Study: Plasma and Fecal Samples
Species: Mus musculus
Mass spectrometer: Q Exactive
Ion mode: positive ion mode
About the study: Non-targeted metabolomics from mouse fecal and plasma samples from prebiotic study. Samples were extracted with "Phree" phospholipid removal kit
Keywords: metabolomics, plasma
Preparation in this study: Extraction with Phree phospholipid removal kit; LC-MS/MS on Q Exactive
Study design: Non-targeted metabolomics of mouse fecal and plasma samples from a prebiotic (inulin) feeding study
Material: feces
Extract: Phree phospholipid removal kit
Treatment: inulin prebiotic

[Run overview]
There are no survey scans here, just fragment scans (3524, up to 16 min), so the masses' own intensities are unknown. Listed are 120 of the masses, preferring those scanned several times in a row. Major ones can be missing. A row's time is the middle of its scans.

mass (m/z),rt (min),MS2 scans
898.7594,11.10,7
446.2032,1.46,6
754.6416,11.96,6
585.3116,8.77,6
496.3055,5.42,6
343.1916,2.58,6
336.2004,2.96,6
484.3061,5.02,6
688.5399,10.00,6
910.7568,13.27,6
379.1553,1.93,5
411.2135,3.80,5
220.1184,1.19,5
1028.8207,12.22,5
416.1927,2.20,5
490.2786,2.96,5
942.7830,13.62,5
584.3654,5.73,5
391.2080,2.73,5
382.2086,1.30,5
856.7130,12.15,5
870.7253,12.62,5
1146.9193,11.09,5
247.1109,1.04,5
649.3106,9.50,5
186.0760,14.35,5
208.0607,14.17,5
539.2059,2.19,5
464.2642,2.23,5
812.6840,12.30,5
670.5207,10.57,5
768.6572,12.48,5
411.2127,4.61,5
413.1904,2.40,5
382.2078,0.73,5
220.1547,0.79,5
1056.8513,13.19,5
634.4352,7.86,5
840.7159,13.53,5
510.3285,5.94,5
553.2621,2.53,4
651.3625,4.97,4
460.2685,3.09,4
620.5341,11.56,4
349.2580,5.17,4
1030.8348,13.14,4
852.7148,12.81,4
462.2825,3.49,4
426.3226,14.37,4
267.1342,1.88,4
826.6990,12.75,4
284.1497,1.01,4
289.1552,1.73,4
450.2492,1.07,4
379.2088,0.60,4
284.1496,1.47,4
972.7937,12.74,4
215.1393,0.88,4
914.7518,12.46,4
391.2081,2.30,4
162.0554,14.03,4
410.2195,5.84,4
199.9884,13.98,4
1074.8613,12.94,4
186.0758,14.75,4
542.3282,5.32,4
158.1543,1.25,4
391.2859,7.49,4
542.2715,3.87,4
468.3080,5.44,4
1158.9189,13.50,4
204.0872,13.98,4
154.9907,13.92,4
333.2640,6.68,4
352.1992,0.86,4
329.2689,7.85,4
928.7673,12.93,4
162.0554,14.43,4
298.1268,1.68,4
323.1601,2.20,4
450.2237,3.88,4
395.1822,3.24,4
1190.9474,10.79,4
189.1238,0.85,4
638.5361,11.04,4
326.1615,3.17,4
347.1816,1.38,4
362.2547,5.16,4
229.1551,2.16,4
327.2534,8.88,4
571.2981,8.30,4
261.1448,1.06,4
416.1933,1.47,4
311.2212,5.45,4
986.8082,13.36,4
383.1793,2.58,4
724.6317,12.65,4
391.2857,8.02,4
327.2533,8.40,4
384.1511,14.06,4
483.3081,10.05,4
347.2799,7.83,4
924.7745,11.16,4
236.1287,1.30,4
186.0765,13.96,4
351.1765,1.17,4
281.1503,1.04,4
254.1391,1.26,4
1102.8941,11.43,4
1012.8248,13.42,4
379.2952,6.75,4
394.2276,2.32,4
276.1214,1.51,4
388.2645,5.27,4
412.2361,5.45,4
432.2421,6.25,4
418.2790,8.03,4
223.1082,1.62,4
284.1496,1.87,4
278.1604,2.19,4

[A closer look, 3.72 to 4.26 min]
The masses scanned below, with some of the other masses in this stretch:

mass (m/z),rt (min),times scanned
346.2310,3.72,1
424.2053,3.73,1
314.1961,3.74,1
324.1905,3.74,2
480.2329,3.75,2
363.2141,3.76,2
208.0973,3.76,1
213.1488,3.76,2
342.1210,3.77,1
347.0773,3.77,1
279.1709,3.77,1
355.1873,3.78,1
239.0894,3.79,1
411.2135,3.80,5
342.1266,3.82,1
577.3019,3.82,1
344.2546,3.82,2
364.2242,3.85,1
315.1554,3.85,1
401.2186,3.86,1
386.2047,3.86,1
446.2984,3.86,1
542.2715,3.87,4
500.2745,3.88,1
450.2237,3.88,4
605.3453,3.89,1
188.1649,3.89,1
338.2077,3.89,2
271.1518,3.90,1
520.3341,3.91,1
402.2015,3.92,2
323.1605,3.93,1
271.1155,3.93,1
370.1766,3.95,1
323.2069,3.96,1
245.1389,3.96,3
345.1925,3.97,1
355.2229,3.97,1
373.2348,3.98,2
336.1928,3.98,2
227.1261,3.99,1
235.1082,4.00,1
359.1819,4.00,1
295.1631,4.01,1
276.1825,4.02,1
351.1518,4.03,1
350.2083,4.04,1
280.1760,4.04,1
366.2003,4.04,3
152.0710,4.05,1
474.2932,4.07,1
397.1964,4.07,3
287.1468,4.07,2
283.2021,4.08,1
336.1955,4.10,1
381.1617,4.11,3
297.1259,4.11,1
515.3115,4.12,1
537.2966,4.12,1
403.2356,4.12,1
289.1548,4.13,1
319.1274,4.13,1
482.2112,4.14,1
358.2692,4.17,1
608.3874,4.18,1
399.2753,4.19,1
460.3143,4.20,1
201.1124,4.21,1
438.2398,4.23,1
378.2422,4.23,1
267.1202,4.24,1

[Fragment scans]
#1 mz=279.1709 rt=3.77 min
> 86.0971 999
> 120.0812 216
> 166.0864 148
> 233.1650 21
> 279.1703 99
Composition C15H23N2O3+; not identified further.
Annotated peaks: m/z 86.0971 C5H12N+ (loss of C10H11NO3); m/z 120.0812 C8H10N+ (loss of C7H13NO3); m/z 166.0864 C9H12NO2+ (loss of C6H11NO); m/z 279.1703 precursor

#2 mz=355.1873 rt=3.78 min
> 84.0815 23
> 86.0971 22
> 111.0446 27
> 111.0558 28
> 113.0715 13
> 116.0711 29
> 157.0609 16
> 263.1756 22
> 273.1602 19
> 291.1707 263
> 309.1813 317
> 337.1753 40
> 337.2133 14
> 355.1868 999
Level 4: C17H26N2O6 | [M+H]+.
Annotated peaks: m/z 84.0815 C5H10N+; m/z 86.0971 C5H12N+; m/z 111.0446 C6H7O2+; m/z 111.0558 C5H7N2O+; m/z 113.0715 C5H9N2O+; m/z 116.0711 C5H10NO2+; m/z 157.0609 C6H9N2O3+ (loss of C11H18O3); m/z 263.1756 C15H23N2O2+ (loss of C2H4O4); m/z 273.1602 C16H21N2O2+; m/z 291.1707 C16H23N2O3+ (loss of CH2O2 + H2O); m/z 309.1813 C16H25N2O4+ (loss of CH2O2); m/z 337.1753 C17H25N2O5+ (loss of H2O); m/z 355.1868 precursor

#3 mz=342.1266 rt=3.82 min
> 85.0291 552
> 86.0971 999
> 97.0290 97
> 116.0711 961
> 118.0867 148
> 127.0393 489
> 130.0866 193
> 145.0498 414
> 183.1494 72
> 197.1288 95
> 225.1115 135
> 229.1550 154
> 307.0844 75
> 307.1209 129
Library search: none. No formula scored well. Fragments with one fitting formula: 130.0866 C6H12NO2+, 127.0393 C6H7O3+, 118.0867 C5H12NO2+, 116.0711 C5H10NO2+, 97.0290 C5H5O2+, 86.0971 C5H12N+, 85.0291 C4H5O2+. Often a marker: 86.0971 (leucine or isoleucine immonium); isomers are possible.

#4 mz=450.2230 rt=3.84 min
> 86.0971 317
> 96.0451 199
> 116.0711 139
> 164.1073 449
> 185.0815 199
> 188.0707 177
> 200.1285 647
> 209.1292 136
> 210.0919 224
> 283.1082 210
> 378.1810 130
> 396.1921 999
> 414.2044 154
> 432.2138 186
C22H32N3O7+; most likely C22H31N3O7 as [M+H]+. No structure assigned.
Annotated peaks: m/z 86.0971 C5H12N+; m/z 96.0451 C5H6NO+; m/z 116.0711 C5H10NO2+; m/z 164.1073 C10H14NO+; m/z 185.0815 C9H13O4+; m/z 188.0707 C11H10NO2+; m/z 200.1285 C10H18NO3+; m/z 209.1292 C11H17N2O2+; m/z 210.0919 C14H12NO+; m/z 378.1810 C22H24N3O3+; m/z 396.1921 C22H26N3O4+ (loss of 3 H2O); m/z 414.2044 C22H28N3O5+ (loss of 2 H2O); m/z 432.2138 C22H30N3O6+ (loss of H2O)

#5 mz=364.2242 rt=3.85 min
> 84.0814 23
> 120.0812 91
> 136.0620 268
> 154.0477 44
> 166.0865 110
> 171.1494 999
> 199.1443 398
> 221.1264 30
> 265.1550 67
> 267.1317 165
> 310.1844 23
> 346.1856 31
[M+H]+ of C19H29N3O4; probably Val-Val-Phe, CC(C)C(N)C(=O)NC(C(=O)NC(Cc1ccccc1)C(=O)O)C(C)C or a near isomer. Class: Polypeptides.
Annotated peaks: m/z 120.0812 C8H10N+; m/z 166.0865 C9H12NO2+ (loss of C10H18N2O2); m/z 171.1494 C9H19N2O+ (loss of C10H11NO3); m/z 199.1443 C10H19N2O2+ (loss of C9H11NO2); m/z 265.1550 C14H21N2O3+ (loss of C5H9NO)

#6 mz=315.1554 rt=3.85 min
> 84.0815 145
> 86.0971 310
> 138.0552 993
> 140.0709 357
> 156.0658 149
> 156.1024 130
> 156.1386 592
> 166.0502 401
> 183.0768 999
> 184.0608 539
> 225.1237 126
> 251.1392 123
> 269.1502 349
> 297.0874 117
Composition C14H23N2O6+; not identified further. Class: Carboxylic acids and derivatives.
Annotated peaks: m/z 84.0815 C5H10N+; m/z 86.0971 C5H12N+; m/z 138.0552 C7H8NO2+ (loss of C7H15NO4); m/z 140.0709 C7H10NO2+ (loss of C7H13NO4); m/z 156.0658 C7H10NO3+ (loss of C7H13NO3); m/z 156.1024 C8H14NO2+ (loss of C6H9NO4); m/z 156.1386 C9H18NO+ (loss of C5H5NO5); m/z 166.0502 C8H8NO3+ (loss of C6H15NO3); m/z 183.0768 C8H11N2O3+ (loss of C6H12O3); m/z 184.0608 C8H10NO4+ (loss of C6H13NO2); m/z 225.1237 C11H17N2O3+ (loss of C3H6O3); m/z 251.1392 C13H19N2O3+ (loss of CH2O2 + H2O); m/z 269.1502 C13H21N2O4+ (loss of CH2O2)

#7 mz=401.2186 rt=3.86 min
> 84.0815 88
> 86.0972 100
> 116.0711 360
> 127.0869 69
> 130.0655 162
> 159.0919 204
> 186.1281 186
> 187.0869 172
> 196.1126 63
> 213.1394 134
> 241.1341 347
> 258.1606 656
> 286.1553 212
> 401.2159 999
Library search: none. Candidate ion formulas, none certain: C21H29N4O4+ 0.85. The first would be C21H28N4O4 as [M+H]+. Assuming C21H29N4O4+: fragment formulas: 286.1553 C16H20N3O2+, 258.1606 C15H20N3O+, 241.1341 C15H17N2O+, 213.1394 C14H17N2+, 196.1126 C14H14N+, 187.0869 C11H11N2O+, 186.1281 C13H16N+, 159.0919 C10H11N2+, 130.0655 C9H8N+, 127.0869 C6H11N2O+, 116.0711 C5H10NO2+, 86.0972 C5H12N+, 84.0815 C5H10N+.

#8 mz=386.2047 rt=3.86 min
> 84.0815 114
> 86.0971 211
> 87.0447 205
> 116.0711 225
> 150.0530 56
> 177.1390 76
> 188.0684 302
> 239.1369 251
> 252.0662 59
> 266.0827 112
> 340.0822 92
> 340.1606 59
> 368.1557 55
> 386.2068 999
Appears at about the same time as scan 5, and together they fit one molecule, C19H29N3O4, as [M+H]+ there and [M+Na]+ here. [M+Na]+ of C19H29N3O4; a weak lead is Val-Val-Phe, CC(C)C(N)C(=O)NC(C(=O)NC(Cc1ccccc1)C(=O)O)C(C)C or something close to it. Class: Polypeptides.
Ranked candidates for C19H29N3O4 [M+Na]+: Val-Val-Phe, CC(C)C(N)C(=O)NC(C(=O)NC(Cc1ccccc1)C(=O)O)C(C)C: 0.35; something else: 0.65
Annotated peaks: m/z 84.0815 C5H10N+; m/z 86.0971 C5H12N+; m/z 87.0447 C4H7O2+; m/z 116.0711 C5H10NO2+; m/z 150.0530 C6H9NNaO2+; m/z 177.1390 C11H17N2+; m/z 188.0684 C9H11NNaO2+ (loss of C10H18N2O2); m/z 239.1369 C10H20N2NaO3+ (loss of C9H9NO); m/z 386.2068 precursor

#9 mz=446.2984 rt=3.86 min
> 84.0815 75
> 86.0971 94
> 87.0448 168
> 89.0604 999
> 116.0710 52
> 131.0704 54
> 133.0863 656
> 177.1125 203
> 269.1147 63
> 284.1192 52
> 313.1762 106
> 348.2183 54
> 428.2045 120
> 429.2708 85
C19H44NO10+; most likely C19H40O10 as [M+NH4]+. No structure assigned. Class: Organooxygen compounds.
Ranked candidates for C19H40O10 [M+NH4]+: CC(O)COCCOCCOCCOCCOCCOCCOCCOCCO: 0.27; CC(CO)OCCOCCOCCOCCOCCOCCOCCOCCO (in silico): 0.09; nonaethylene glycol monomethyl ether, COCCOCCOCCOCCOCCOCCOCCOCCOCCO: 0.07; OCCCOCCOCCOCCOCCOCCOCCOCCOCCO (in silico): 0.04; something else: 0.53
Annotated peaks: m/z 87.0448 C4H7O2+; m/z 89.0604 C4H9O2+; m/z 131.0704 C6H11O3+; m/z 133.0863 C6H13O3+; m/z 177.1125 C8H17O4+; m/z 429.2708 C19H41O10+ (loss of NH3)

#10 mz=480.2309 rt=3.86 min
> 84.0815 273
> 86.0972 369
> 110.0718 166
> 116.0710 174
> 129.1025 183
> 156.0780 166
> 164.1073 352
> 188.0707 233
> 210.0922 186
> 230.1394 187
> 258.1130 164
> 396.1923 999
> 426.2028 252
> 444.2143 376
C23H34N3O8+; most likely C23H33N3O8 as [M+H]+. No structure assigned. Class: Carboxylic acids and derivatives.
Ranked candidates for C23H33N3O8 [M+H]+: CC(C)CC(NCC(=O)C(O)C(O)C(O)CO)C(=O)NC(Cc1c[nH]c2ccccc12)C(=O)O (in silico): 0.12; something else: 0.88
Annotated peaks: m/z 84.0815 C5H10N+; m/z 86.0972 C5H12N+; m/z 110.0718 C5H8N3+; m/z 116.0710 C5H10NO2+; m/z 129.1025 C6H13N2O+; m/z 156.0780 C6H10N3O2+; m/z 164.1073 C10H14NO+; m/z 188.0707 C11H10NO2+; m/z 210.0922 C14H12NO+; m/z 230.1394 C11H20NO4+; m/z 258.1130 C15H16NO3+; m/z 396.1923 C22H26N3O4+; m/z 426.2028 C23H28N3O5+ (loss of 3 H2O); m/z 444.2143 C23H30N3O6+ (loss of 2 H2O)

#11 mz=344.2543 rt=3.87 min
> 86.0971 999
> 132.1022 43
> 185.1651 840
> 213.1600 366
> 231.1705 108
[M+H]+ of C17H33N3O4; a weak lead is Val-Leu-Ile, CCC(C)C(NC(=O)C(CC(C)C)NC(=O)C(N)C(C)C)C(=O)O or something close to it.
Annotated peaks: m/z 86.0971 C5H12N+; m/z 132.1022 C6H14NO2+; m/z 185.1651 C10H21N2O+ (loss of C7H13NO3); m/z 213.1600 C11H21N2O2+ (loss of C6H13NO2); m/z 231.1705 C11H23N2O3+ (loss of C6H11NO)

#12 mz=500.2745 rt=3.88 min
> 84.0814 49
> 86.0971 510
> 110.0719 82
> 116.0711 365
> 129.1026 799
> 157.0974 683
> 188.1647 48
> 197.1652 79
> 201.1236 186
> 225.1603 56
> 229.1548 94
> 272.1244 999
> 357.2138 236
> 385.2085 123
C22H38N5O8+; most likely C22H37N5O8 as [M+H]+. No structure assigned.
Annotated peaks: m/z 84.0814 C5H10N+; m/z 86.0971 C5H12N+; m/z 110.0719 C5H8N3+; m/z 116.0711 C5H10NO2+; m/z 129.1026 C6H13N2O+; m/z 157.0974 C7H13N2O2+; m/z 188.1647 C10H22NO2+; m/z 197.1652 C11H21N2O+; m/z 201.1236 C9H17N2O3+; m/z 225.1603 C12H21N2O2+; m/z 229.1548 C11H21N2O3+; m/z 272.1244 C11H18N3O5+; m/z 357.2138 C16H29N4O5+ (loss of C6H9NO3); m/z 385.2085 C17H29N4O6+ (loss of C5H9NO2)

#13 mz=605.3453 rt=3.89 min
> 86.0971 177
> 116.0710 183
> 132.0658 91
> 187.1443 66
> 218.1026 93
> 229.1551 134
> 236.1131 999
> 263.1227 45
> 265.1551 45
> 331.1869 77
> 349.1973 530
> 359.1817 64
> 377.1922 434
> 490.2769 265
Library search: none. No formula scored well. Fragments with one fitting formula: 132.0658 C5H10NO3+, 116.0710 C5H10NO2+, 86.0971 C5H12N+. Often a marker: 86.0971 (leucine or isoleucine immonium); isomers are possible.

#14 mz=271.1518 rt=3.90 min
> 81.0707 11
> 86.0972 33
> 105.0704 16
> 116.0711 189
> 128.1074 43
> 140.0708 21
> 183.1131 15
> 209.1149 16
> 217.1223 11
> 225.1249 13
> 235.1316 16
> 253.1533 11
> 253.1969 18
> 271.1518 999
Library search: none. No formula scored well. Fragments with one fitting formula: 128.1074 C7H14NO+, 105.0704 C8H9+, 86.0972 C5H12N+, 81.0707 C6H9+. Often a marker: 86.0972 (leucine or isoleucine immonium); isomers are possible.

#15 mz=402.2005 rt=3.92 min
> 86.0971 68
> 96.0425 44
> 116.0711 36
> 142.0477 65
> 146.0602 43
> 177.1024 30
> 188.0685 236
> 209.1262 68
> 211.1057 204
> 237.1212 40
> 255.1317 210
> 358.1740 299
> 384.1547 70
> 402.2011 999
[M+Na]+ of C19H29N3O5; a weak lead is Ile-Thr-Phe, CCC(C)C(N)C(=O)NC(C(=O)NC(Cc1ccccc1)C(=O)O)C(C)O or something close to it. Class: Polypeptides.
Annotated peaks: m/z 86.0971 C5H12N+; m/z 96.0425 C3H7NNaO+; m/z 116.0711 C5H10NO2+; m/z 142.0477 C4H9NNaO3+; m/z 146.0602 C9H8NO+; m/z 177.1024 C10H13N2O+; m/z 188.0685 C9H11NNaO2+; m/z 209.1262 C9H18N2NaO2+ (loss of C10H11NO3); m/z 211.1057 C8H16N2NaO3+ (loss of C11H13NO2); m/z 237.1212 C10H18N2NaO3+ (loss of C9H11NO2); m/z 255.1317 C10H20N2NaO4+ (loss of C9H9NO); m/z 358.1740 C17H25N3NaO4+ (loss of C2H4O); m/z 402.2011 precursor

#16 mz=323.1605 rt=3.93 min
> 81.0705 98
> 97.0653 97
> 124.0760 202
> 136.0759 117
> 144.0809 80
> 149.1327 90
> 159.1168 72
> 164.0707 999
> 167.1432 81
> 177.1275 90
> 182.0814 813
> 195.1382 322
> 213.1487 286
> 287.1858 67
Tentative composition C16H23N2O5+. This scan alone may not settle the call.
Annotated peaks: m/z 81.0705 C6H9+; m/z 97.0653 C6H9O+; m/z 124.0760 C7H10NO+ (loss of C9H13NO4); m/z 136.0759 C8H10NO+ (loss of C8H13NO4); m/z 144.0809 C10H10N+ (loss of C6H13NO5); m/z 149.1327 C11H17+ (loss of C5H6N2O5); m/z 159.1168 C12H15+ (loss of C4H8N2O5); m/z 164.0707 C9H10NO2+ (loss of C7H13NO3); m/z 167.1432 C11H19O+ (loss of C5H4N2O4); m/z 177.1275 C12H17O+ (loss of C4H6N2O4); m/z 182.0814 C9H12NO3+ (loss of C7H11NO2); m/z 195.1382 C12H19O2+ (loss of C4H4N2O3); m/z 213.1487 C12H21O3+ (loss of C4H2N2O2)

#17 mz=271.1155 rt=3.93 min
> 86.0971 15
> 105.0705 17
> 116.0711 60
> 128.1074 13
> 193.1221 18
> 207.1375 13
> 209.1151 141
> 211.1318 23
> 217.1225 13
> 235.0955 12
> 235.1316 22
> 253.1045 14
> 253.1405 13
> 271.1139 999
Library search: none. No formula scored well. Fragments with one fitting formula: 128.1074 C7H14NO+, 116.0711 C5H10NO2+, 105.0705 C8H9+, 86.0971 C5H12N+.

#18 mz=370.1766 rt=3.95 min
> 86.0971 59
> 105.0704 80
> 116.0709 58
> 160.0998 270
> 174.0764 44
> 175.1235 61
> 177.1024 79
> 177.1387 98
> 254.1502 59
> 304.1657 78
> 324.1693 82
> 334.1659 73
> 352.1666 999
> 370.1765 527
C20H24N3O4+; most likely C20H23N3O4 as [M+H]+. No structure assigned.
Annotated peaks: m/z 86.0971 C5H12N+; m/z 105.0704 C8H9+; m/z 116.0709 C5H10NO2+; m/z 160.0998 C10H12N2+•; m/z 174.0764 C7H12NO4+ (loss of C13H12N2); m/z 175.1235 C11H15N2+ (loss of C9H9NO4); m/z 177.1024 C10H13N2O+ (loss of C10H11NO3); m/z 177.1387 C11H17N2+ (loss of C9H7NO4); m/z 254.1502 C12H20N3O3+ (loss of C8H4O); m/z 304.1657 C16H22N3O3+ (loss of C4H2O); m/z 352.1666 C20H22N3O3+ (loss of H2O); m/z 370.1765 precursor

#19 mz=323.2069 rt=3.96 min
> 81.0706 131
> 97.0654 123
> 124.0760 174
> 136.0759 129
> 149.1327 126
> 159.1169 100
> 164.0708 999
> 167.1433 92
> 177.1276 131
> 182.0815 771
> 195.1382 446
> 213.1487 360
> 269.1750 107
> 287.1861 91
Tentative composition C16H27N4O3+. The call may need more than this one scan.
Annotated peaks: m/z 81.0706 C6H9+; m/z 97.0654 C6H9O+; m/z 124.0760 C7H10NO+ (loss of C9H17N3O2); m/z 136.0759 C8H10NO+ (loss of C8H17N3O2); m/z 149.1327 C11H17+ (loss of C5H10N4O3); m/z 159.1169 C12H15+ (loss of C4H12N4O3); m/z 164.0708 C9H10NO2+ (loss of C7H17N3O); m/z 167.1433 C11H19O+ (loss of C5H8N4O2); m/z 177.1276 C12H17O+ (loss of C4H10N4O2); m/z 182.0815 C9H12NO3+ (loss of C7H15N3); m/z 195.1382 C12H19O2+ (loss of C4H8N4O); m/z 213.1487 C12H21O3+ (loss of C4H6N4); m/z 269.1750 C13H23N3O3+•; m/z 287.1861 C16H23N4O+ (loss of 2 H2O)

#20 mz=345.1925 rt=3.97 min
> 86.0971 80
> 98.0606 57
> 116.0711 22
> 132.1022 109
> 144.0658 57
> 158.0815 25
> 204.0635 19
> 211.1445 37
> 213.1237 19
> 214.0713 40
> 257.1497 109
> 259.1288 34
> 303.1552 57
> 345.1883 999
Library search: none. No formula scored well. Fragments with one fitting formula: 144.0658 C6H10NO3+, 116.0711 C5H10NO2+, 98.0606 C5H8NO+, 86.0971 C5H12N+. Often a marker: 86.0971 (leucine or isoleucine immonium); isomers are possible.

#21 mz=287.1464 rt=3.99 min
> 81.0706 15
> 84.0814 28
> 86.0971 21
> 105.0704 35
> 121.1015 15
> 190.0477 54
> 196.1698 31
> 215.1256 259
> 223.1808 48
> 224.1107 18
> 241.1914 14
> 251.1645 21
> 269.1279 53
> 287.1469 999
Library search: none. No formula scored well. Fragments with one fitting formula: 121.1015 C9H13+, 105.0704 C8H9+, 86.0971 C5H12N+, 84.0814 C5H10N+, 81.0706 C6H9+.

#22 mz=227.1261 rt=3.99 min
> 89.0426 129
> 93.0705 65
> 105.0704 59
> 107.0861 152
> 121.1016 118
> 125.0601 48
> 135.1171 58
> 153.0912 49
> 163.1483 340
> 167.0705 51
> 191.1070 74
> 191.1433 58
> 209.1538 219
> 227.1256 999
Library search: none. No formula scored well. Fragments with one fitting formula: 135.1171 C10H15+.

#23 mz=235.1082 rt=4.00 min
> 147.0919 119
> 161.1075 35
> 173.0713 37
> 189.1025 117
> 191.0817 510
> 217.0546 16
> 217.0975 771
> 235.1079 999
[M+H]+ of C12H14N2O3; best candidate, uncertain: 4-(2-hydroxyethyl)-6,7-dimethyl-1H-quinoxaline-2,3-dione, Cc1cc2[nH]c(=O)c(=O)n(CCO)c2cc1C.
Ranked candidates for C12H14N2O3 [M+H]+: 4-(2-hydroxyethyl)-6,7-dimethyl-1H-quinoxaline-2,3-dione, Cc1cc2[nH]c(=O)c(=O)n(CCO)c2cc1C: 0.56; something else: 0.44
Annotated peaks: m/z 147.0919 C9H11N2+ (loss of C3H4O3); m/z 161.1075 C10H13N2+ (loss of C2H2O3); m/z 173.0713 C10H9N2O+ (loss of C2H6O2); m/z 189.1025 C11H13N2O+ (loss of CH2O2); m/z 191.0817 C10H11N2O2+ (loss of C2H4O); m/z 217.0975 C12H13N2O2+ (loss of H2O); m/z 235.1079 precursor

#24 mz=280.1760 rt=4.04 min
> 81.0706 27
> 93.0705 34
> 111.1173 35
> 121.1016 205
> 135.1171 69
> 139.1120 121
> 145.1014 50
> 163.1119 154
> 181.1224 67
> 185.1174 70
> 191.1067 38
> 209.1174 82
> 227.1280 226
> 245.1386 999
C12H26NO6+; most likely C12H22O6 as [M+NH4]+. No structure assigned.
Annotated peaks: m/z 121.1016 C9H13+; m/z 135.1171 C10H15+; m/z 139.1120 C9H15O+; m/z 145.1014 C11H13+; m/z 163.1119 C11H15O+; m/z 181.1224 C11H17O2+; m/z 185.1174 C10H17O3+; m/z 209.1174 C12H17O3+; m/z 227.1280 C12H19O4+ (loss of 2 H2O + NH3); m/z 245.1386 C12H21O5+ (loss of H2O + NH3)

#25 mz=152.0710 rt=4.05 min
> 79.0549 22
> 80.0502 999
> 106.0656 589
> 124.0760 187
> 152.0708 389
C8H10NO2+; most likely C8H9NO2 as [M+H]+. No structure assigned.
Annotated peaks: m/z 80.0502 C5H6N+ (loss of C3H4O2); m/z 106.0656 C7H8N+ (loss of CH2O2); m/z 124.0760 C7H10NO+ (loss of CO); m/z 152.0708 precursor

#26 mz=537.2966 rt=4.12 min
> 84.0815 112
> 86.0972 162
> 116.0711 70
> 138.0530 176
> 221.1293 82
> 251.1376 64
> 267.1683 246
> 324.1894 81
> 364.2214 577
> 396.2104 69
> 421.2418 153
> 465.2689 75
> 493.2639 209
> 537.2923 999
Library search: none. No formula scored well. Fragments with one fitting formula: 116.0711 C5H10NO2+, 86.0972 C5H12N+, 84.0815 C5H10N+. Often a marker: 86.0972 (leucine or isoleucine immonium), 84.0815 (lysine or pipecolate immonium); isomers are possible.

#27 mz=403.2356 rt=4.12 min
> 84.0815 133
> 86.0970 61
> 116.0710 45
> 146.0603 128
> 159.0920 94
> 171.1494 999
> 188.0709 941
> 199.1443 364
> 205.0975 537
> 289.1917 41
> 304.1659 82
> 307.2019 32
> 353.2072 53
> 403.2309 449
C21H31N4O4+; most likely C21H30N4O4 as [M+H]+. No structure assigned.
Annotated peaks: m/z 84.0815 C5H10N+; m/z 86.0970 C5H12N+; m/z 116.0710 C5H10NO2+; m/z 146.0603 C9H8NO+; m/z 159.0920 C10H11N2+; m/z 171.1494 C9H19N2O+; m/z 188.0709 C11H10NO2+; m/z 199.1443 C10H19N2O2+; m/z 205.0975 C11H13N2O2+ (loss of C10H18N2O2); m/z 289.1917 C17H25N2O2+ (loss of C4H6N2O2); m/z 304.1659 C16H22N3O3+ (loss of C5H9NO); m/z 403.2309 precursor

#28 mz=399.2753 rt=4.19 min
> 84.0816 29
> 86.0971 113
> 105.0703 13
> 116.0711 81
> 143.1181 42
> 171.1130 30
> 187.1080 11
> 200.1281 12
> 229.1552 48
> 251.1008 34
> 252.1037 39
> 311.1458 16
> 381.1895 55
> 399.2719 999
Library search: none. No formula scored well. Fragments with one fitting formula: 116.0711 C5H10NO2+, 105.0703 C8H9+, 86.0971 C5H12N+, 84.0816 C5H10N+. Often a marker: 86.0971 (leucine or isoleucine immonium), 84.0816 (lysine or pipecolate immonium); isomers are possible.

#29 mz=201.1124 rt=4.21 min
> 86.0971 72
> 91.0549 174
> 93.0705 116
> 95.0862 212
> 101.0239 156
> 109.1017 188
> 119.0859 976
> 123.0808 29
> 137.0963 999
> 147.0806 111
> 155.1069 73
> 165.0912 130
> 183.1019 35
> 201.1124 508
Composition C10H17O4+; not identified further.
Annotated peaks: m/z 91.0549 C7H7+; m/z 93.0705 C7H9+ (loss of C3H8O4); m/z 95.0862 C7H11+ (loss of C3H6O4); m/z 101.0239 C4H5O3+ (loss of C6H12O); m/z 109.1017 C8H13+ (loss of C2H4O4); m/z 119.0859 C9H11+; m/z 137.0963 C9H13O+ (loss of CH2O2 + H2O); m/z 147.0806 C10H11O+ (loss of 3 H2O); m/z 155.1069 C9H15O2+ (loss of CH2O2); m/z 165.0912 C10H13O2+ (loss of 2 H2O); m/z 201.1124 precursor

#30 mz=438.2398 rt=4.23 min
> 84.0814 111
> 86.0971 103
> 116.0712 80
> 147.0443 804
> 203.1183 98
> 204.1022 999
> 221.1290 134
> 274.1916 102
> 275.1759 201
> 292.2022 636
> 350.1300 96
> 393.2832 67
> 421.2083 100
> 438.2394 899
Composition C25H32N3O4+; not identified further.
Annotated peaks: m/z 84.0814 C5H10N+; m/z 86.0971 C5H12N+; m/z 116.0712 C5H10NO2+; m/z 147.0443 C9H7O2+; m/z 203.1183 C12H15N2O+; m/z 204.1022 C12H14NO2+; m/z 221.1290 C12H17N2O2+; m/z 274.1916 C16H24N3O+ (loss of C9H8O3); m/z 275.1759 C16H23N2O2+ (loss of C9H9NO2); m/z 292.2022 C16H26N3O2+ (loss of C9H6O2); m/z 438.2394 precursor

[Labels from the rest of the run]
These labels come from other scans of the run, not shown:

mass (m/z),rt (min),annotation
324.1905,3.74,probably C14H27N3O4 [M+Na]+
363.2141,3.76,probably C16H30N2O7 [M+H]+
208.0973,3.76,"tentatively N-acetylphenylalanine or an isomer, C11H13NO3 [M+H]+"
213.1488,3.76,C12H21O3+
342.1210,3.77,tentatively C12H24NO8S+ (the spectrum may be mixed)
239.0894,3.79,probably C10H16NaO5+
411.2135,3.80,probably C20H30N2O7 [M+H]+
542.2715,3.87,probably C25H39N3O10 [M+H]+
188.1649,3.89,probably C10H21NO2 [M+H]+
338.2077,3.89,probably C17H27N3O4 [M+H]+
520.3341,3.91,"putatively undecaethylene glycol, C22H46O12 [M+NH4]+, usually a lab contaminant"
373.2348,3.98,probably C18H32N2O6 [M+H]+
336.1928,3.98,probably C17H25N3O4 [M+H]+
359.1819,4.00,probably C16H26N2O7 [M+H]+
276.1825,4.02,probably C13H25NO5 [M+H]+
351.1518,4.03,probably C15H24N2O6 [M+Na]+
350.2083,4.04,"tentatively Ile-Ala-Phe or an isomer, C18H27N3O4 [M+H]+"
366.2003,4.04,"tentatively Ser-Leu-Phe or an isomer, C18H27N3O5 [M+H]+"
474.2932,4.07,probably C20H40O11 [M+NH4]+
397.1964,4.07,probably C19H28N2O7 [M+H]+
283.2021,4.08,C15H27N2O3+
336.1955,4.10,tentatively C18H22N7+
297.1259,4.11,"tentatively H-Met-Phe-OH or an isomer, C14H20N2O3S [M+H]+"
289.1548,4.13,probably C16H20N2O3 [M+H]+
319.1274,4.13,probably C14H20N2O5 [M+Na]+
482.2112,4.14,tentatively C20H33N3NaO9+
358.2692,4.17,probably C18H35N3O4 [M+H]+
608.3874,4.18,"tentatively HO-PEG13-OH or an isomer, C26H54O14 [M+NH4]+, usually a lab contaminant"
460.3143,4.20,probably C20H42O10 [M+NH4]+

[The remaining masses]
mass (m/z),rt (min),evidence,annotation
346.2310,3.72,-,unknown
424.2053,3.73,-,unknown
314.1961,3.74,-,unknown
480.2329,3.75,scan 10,probably C23H33N3O8 [M+H]+
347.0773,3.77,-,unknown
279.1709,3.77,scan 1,C15H23N2O3+
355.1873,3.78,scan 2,probably C17H26N2O6 [M+H]+
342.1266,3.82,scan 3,unknown
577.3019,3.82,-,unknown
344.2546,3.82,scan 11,"tentatively Val-Leu-Ile or an isomer, C17H33N3O4 [M+H]+"
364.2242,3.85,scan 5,"likely Val-Val-Phe or an isomer, C19H29N3O4 [M+H]+"
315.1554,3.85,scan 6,C14H23N2O6+
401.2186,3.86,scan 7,unknown
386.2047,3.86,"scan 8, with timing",probably [M+Na]+ of the molecule that gives 364.2242 (likely Val-Val-Phe or an isomer)
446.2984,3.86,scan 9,probably C19H40O10 [M+NH4]+
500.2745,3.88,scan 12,probably C22H37N5O8 [M+H]+
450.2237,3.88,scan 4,probably C22H31N3O7 [M+H]+
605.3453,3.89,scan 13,unknown
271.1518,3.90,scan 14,unknown
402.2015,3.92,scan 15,"tentatively Ile-Thr-Phe or an isomer, C19H29N3O5 [M+Na]+"
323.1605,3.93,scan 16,tentatively C16H23N2O5+
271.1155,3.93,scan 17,unknown
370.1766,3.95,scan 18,probably C20H23N3O4 [M+H]+
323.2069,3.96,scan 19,tentatively C16H27N4O3+
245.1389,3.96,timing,probably [M+H-H2O]+ of the molecule that gives 280.1760 (C12H22O6)
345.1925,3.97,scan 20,unknown
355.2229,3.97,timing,probably [M+H-H2O]+ of the molecule that gives 373.2348 (C18H32N2O6)
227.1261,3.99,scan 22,unknown
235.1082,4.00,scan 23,"tentatively 4-(2-hydroxyethyl)-6,7-dimethyl-1H-quinoxaline-2,3-dione, C12H14N2O3 [M+H]+"
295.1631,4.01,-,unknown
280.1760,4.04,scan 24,probably C12H22O6 [M+NH4]+
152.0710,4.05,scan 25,probably C8H9NO2 [M+H]+
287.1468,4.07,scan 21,unknown
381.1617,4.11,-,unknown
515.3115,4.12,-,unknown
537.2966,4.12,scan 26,unknown
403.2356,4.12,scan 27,probably C21H30N4O4 [M+H]+
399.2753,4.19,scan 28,unknown
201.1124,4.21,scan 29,C10H17O4+
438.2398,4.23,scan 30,C25H32N3O4+
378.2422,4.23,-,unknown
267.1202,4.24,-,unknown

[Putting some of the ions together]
- At 3.85 min, 2 masses probably come from one molecule, likely Val-Val-Phe or an isomer (C19H29N3O4): 364.2242 [M+H]+ and 386.2047 [M+Na]+.
- At 3.98 min, 2 masses probably come from one molecule, C18H32N2O6: 373.2348 [M+H]+ and 355.2229 [M+H-H2O]+.
- At 4.04 min, 2 masses probably come from one molecule, C12H22O6: 280.1760 [M+NH4]+ and 245.1389 [M+H-H2O]+.